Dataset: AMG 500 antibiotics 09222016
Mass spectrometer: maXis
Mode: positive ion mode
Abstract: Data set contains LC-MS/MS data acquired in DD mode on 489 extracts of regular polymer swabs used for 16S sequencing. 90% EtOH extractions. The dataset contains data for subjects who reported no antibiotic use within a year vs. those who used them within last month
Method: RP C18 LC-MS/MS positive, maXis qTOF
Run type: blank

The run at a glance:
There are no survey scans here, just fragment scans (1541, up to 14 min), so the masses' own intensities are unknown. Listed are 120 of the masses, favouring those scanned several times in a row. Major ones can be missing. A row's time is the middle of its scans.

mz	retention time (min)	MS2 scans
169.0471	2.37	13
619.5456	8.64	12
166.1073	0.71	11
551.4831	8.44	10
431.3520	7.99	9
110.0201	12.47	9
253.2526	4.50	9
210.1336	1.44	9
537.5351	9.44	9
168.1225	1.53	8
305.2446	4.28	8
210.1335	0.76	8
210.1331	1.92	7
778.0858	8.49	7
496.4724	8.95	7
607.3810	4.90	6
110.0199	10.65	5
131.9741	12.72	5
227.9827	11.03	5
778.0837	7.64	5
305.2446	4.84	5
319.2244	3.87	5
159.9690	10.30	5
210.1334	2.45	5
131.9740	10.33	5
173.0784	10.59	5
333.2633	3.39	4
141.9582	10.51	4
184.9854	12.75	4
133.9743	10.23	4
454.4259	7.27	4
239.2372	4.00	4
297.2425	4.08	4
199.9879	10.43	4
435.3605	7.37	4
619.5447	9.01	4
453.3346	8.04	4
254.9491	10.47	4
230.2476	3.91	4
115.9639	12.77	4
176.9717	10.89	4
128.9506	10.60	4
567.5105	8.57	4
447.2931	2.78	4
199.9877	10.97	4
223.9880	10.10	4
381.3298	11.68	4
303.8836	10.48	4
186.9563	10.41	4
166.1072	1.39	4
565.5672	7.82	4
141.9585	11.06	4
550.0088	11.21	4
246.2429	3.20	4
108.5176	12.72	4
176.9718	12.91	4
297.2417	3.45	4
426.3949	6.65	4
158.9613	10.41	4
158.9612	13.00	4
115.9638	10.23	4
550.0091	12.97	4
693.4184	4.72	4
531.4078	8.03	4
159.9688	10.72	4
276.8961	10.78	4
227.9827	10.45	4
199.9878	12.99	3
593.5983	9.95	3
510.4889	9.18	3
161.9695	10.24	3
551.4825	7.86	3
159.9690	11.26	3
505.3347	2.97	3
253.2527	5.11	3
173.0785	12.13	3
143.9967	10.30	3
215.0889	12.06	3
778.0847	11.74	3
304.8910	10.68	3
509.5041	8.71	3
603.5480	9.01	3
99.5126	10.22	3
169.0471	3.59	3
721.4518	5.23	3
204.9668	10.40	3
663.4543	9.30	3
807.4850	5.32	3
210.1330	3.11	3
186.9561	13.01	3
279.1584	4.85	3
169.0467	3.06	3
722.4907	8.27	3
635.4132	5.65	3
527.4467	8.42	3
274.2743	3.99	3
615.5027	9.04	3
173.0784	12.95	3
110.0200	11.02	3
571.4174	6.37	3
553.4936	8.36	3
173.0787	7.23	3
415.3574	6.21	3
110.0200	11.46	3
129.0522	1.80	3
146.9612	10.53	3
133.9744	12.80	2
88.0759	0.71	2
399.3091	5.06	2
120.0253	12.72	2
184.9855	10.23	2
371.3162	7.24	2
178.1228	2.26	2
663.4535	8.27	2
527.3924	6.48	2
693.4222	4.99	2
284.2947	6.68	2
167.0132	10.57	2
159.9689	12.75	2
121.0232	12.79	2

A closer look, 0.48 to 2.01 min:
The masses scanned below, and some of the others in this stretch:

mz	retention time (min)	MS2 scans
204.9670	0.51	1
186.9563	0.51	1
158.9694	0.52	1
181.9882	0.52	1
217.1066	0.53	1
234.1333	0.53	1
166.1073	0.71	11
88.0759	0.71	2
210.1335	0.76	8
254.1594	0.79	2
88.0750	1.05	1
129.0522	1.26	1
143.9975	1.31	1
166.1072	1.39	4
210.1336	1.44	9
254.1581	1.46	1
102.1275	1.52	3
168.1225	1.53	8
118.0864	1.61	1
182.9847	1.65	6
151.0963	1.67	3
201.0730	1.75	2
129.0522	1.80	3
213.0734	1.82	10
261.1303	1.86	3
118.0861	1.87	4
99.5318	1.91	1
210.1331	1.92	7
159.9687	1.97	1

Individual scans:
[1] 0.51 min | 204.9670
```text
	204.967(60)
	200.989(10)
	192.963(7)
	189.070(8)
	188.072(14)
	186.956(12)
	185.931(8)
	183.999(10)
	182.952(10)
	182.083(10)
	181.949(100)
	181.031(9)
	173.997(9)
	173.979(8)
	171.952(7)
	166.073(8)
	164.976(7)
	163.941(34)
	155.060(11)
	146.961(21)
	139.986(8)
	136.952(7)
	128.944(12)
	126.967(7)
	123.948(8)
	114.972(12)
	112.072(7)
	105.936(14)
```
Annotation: Reads as inorganic or metal-containing ion. A better scan would help confirm this. (p = 0.74)

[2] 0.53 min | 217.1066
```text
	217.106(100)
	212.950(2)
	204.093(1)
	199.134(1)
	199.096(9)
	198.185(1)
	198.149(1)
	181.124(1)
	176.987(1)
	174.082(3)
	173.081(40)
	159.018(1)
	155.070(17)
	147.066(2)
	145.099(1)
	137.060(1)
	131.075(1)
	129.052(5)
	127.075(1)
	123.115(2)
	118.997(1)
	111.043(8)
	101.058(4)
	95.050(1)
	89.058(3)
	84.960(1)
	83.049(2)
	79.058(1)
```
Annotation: [M+H]+ of C10H16O5; best candidate, uncertain: Lactone G (AA-DEG), O=C1CCCCC(=O)OCCOCCO1. (p = 0.60).
Chance of each structure for C10H16O5 [M+H]+:
  Lactone G (AA-DEG), O=C1CCCCC(=O)OCCOCCO1 (60%)
  something else (40%)
Annotated peaks:
  217.106: C10H17O5+ (precursor)
  199.096: C10H15O4+ loss of H2O
  173.081: C8H13O4+ loss of C2H4O
  155.070: C8H11O3+ loss of C2H6O2
  111.043: C6H7O2+
  83.049: C5H7O+

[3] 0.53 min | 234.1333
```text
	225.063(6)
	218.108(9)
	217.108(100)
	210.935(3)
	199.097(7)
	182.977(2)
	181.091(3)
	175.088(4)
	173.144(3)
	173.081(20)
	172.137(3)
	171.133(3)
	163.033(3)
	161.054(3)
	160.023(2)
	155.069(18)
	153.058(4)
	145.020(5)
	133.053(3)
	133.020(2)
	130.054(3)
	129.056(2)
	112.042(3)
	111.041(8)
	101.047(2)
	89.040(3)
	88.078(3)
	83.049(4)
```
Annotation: Elutes with scan 2, and together they fit one molecule, C10H16O5, as [M+H]+ there and [M+NH4]+ here. The ion is then C10H20NO5+.
Annotated peaks:
  217.108: C10H17O5+ loss of NH3
  199.097: C10H15O4+ loss of H2O + NH3
  173.081: C8H13O4+ loss of C2H7NO
  155.069: C8H11O3+

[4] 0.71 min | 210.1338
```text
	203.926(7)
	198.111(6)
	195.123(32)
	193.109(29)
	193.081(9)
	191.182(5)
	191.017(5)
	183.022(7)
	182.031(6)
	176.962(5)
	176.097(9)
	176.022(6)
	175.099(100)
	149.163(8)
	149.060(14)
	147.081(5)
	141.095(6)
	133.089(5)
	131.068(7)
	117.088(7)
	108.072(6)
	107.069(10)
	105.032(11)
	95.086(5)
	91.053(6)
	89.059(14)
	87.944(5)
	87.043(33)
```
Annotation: Best ion formula, uncertain: C8H20NO5+. A better scan would help confirm this.

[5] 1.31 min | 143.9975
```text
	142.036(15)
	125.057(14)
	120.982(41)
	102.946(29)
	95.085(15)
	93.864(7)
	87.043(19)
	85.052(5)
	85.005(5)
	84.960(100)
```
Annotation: No formula scored well. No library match.

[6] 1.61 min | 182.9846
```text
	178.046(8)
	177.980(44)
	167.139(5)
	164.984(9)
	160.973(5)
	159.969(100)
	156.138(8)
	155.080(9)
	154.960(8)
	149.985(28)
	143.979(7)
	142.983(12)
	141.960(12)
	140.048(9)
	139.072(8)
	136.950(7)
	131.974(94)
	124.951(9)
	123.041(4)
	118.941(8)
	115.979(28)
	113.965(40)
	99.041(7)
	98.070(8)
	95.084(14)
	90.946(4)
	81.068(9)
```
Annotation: Reads as inorganic or metal-containing ion. A better scan would help confirm this. (p = 0.78)

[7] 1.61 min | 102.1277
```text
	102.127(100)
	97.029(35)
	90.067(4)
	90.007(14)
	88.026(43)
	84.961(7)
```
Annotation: The ion is C6H16N+.

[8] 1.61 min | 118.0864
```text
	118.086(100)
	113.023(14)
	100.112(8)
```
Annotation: Best ion formula, uncertain: C5H12NO2+. A better scan would help confirm this.

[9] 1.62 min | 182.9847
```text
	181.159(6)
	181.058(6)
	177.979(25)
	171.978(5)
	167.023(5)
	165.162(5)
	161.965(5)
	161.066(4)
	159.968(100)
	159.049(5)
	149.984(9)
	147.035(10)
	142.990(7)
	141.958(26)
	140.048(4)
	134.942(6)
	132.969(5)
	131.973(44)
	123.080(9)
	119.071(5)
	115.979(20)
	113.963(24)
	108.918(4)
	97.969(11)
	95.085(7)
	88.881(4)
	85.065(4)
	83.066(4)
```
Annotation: Reads as inorganic or metal-containing ion. (p = 0.80)

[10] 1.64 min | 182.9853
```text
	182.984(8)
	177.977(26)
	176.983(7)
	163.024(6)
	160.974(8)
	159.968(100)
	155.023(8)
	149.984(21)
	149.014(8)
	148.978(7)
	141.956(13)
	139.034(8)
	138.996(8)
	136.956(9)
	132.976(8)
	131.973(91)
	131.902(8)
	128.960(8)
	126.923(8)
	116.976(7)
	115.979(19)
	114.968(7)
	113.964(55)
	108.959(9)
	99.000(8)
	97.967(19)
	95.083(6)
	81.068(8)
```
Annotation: Reads as inorganic or metal-containing ion. (p = 0.80)

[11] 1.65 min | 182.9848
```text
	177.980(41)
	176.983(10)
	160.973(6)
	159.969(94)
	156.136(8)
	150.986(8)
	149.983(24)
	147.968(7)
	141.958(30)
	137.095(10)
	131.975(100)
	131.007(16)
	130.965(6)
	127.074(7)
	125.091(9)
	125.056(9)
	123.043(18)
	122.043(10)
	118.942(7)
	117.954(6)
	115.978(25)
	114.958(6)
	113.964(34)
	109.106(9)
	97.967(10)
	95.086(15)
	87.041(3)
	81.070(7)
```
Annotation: Reads as inorganic or metal-containing ion. (p = 0.80)

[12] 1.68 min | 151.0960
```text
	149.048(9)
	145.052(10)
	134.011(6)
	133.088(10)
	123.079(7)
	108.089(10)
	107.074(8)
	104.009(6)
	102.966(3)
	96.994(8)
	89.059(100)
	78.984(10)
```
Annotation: C6H15O4+; most likely C6H14O4 as [M+H]+. No structure assigned. A better scan would help confirm this. (p = 0.90).
Chance of each structure for C6H14O4 [M+H]+:
  Triethylene glycol, OCCOCCOCCO (44%)
  something else (56%)
Annotated peaks:
  89.059: C4H9O2+ loss of C2H6O2

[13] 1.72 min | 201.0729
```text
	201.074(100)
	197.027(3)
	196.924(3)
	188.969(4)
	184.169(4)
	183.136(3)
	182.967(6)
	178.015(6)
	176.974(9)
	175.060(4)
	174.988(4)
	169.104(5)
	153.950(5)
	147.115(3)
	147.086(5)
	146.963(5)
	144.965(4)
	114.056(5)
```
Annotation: Reads as inorganic or metal-containing ion. A better scan would help confirm this. (p = 0.69)

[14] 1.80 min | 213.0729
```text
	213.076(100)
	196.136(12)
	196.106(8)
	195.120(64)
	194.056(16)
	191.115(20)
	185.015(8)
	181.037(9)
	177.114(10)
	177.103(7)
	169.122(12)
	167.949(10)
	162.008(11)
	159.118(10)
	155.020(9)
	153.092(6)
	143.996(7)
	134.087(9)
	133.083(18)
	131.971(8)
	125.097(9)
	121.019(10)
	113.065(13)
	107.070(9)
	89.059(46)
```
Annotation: Low-mass fragments fit 107.070 C4H11O3+, 89.059 C4H9O2+. Possible markers: 89.059 (polyethylene glycol unit). No formula scored well. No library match.

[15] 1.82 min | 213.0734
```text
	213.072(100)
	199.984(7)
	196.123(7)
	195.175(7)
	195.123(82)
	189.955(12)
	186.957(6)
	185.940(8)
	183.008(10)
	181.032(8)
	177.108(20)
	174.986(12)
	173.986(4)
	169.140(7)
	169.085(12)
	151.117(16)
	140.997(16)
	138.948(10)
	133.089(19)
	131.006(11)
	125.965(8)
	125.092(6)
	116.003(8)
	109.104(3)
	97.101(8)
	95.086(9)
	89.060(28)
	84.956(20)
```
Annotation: Low-mass fragments fit 89.060 C4H9O2+. Possible markers: 89.060 (polyethylene glycol unit). No formula scored well. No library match.

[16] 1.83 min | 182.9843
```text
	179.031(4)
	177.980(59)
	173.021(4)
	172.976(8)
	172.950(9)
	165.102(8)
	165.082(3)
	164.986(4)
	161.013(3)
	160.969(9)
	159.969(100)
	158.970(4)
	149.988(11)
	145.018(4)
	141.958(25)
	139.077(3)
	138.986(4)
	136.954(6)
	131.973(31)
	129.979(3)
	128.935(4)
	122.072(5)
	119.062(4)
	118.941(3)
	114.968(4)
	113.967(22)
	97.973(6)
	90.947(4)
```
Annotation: Reads as inorganic or metal-containing ion. (p = 0.80)

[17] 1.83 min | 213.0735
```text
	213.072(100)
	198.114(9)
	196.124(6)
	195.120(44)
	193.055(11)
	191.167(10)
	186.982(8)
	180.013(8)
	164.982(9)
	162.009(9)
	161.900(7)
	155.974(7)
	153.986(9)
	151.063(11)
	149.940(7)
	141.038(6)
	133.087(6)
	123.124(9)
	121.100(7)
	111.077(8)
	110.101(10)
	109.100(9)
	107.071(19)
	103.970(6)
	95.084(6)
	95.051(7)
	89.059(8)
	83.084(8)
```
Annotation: Low-mass fragments fit 133.087 C6H13O3+, 107.071 C4H11O3+, 89.059 C4H9O2+. Possible markers: 89.059 (polyethylene glycol unit). No formula scored well. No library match.

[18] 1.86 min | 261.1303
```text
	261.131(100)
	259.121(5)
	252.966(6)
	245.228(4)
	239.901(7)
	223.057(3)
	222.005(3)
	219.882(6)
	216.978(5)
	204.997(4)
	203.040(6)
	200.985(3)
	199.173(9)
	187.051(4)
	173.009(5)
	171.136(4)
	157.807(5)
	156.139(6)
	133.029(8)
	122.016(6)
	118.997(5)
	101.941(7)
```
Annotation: The ion is C10H22NaO6+. This ion alone may not settle the call.

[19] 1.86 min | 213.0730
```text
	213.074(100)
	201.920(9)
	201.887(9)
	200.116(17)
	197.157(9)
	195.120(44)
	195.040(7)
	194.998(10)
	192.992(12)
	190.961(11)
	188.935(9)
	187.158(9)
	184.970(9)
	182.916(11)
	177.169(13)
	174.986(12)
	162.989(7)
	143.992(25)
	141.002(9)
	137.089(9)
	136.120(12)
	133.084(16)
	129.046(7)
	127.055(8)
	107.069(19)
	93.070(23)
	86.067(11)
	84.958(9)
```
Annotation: Low-mass fragments fit 127.055 C10H7+, 107.069 C4H11O3+. No formula scored well. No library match.

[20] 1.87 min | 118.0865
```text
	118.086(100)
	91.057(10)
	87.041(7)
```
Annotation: Best ion formula, uncertain: C5H12NO2+. A better scan would help confirm this.

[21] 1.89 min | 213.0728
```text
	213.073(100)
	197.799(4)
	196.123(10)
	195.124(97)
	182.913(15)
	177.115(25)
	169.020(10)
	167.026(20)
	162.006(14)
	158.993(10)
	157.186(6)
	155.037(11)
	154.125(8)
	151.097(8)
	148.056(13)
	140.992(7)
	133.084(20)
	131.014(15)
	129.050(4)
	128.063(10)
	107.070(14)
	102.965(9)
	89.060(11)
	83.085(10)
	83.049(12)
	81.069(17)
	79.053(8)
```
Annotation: Low-mass fragments fit 107.070 C4H11O3+, 89.060 C4H9O2+, 83.085 C6H11+. No formula scored well. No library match.

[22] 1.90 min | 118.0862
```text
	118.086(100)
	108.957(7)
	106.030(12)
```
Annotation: Best ion formula, uncertain: C5H12NO2+. A better scan would help confirm this.

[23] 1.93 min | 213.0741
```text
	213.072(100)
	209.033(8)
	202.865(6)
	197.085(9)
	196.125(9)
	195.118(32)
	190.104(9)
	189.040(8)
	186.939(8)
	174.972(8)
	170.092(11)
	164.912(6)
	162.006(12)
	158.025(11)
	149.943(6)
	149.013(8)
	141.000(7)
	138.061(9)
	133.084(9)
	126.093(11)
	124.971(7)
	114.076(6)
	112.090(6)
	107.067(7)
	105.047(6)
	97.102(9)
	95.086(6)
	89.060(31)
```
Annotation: Low-mass fragments fit 95.086 C7H11+, 89.060 C4H9O2+. Possible markers: 89.060 (polyethylene glycol unit). No formula scored well. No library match.

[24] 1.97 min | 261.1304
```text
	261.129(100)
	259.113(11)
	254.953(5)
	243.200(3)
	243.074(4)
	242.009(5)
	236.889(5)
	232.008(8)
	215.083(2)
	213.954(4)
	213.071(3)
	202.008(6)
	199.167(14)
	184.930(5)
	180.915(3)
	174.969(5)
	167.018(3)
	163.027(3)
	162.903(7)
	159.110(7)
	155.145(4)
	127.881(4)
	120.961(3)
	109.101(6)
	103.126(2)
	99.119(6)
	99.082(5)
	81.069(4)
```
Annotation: Best ion formula, uncertain: C10H22NaO6+. This ion alone may not settle the call.

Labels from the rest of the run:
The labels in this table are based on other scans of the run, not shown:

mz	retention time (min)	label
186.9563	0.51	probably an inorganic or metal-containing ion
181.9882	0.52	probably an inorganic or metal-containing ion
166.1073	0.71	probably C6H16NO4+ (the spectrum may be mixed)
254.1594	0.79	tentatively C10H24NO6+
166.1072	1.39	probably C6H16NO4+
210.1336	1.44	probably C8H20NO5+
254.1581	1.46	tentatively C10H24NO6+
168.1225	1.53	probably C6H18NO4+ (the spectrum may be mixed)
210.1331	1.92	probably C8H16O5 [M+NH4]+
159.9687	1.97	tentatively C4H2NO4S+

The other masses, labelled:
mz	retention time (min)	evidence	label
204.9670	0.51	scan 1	probably an inorganic or metal-containing ion
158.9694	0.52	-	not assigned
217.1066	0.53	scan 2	tentatively Lactone G (AA-DEG), C10H16O5 [M+H]+, usually a lab contaminant
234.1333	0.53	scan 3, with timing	probably [M+NH4]+ of the molecule that gives 217.1066 (tentatively Lactone G (AA-DEG)), usually a lab contaminant
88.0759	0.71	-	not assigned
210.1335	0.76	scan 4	tentatively C8H20NO5+
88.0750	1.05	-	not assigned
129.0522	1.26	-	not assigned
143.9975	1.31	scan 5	not assigned
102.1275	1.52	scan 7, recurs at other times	probably C6H16N+ (perhaps background, or a peak's tail)
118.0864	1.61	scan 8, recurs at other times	tentatively C5H12NO2+ (perhaps background, or a peak's tail)
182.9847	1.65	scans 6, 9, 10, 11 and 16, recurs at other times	probably an inorganic or metal-containing ion (perhaps background, or a peak's tail)
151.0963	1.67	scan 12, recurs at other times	probably C6H14O4 [M+H]+ (perhaps background, or a peak's tail)
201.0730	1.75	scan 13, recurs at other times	probably an inorganic or metal-containing ion (perhaps background, or a peak's tail)
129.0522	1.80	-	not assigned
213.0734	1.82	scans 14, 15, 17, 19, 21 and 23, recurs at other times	not assigned (perhaps background, or a peak's tail)
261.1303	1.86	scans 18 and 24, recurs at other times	probably C10H22NaO6+ (perhaps background, or a peak's tail)
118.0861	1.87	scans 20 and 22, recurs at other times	tentatively C5H12NO2+ (perhaps background, or a peak's tail)
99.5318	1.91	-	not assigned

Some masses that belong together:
- At 0.53 min, 2 masses probably come from one molecule, tentatively Lactone G (AA-DEG) (C10H16O5), usually a lab contaminant: 217.1066 [M+H]+ and 234.1333 [M+NH4]+.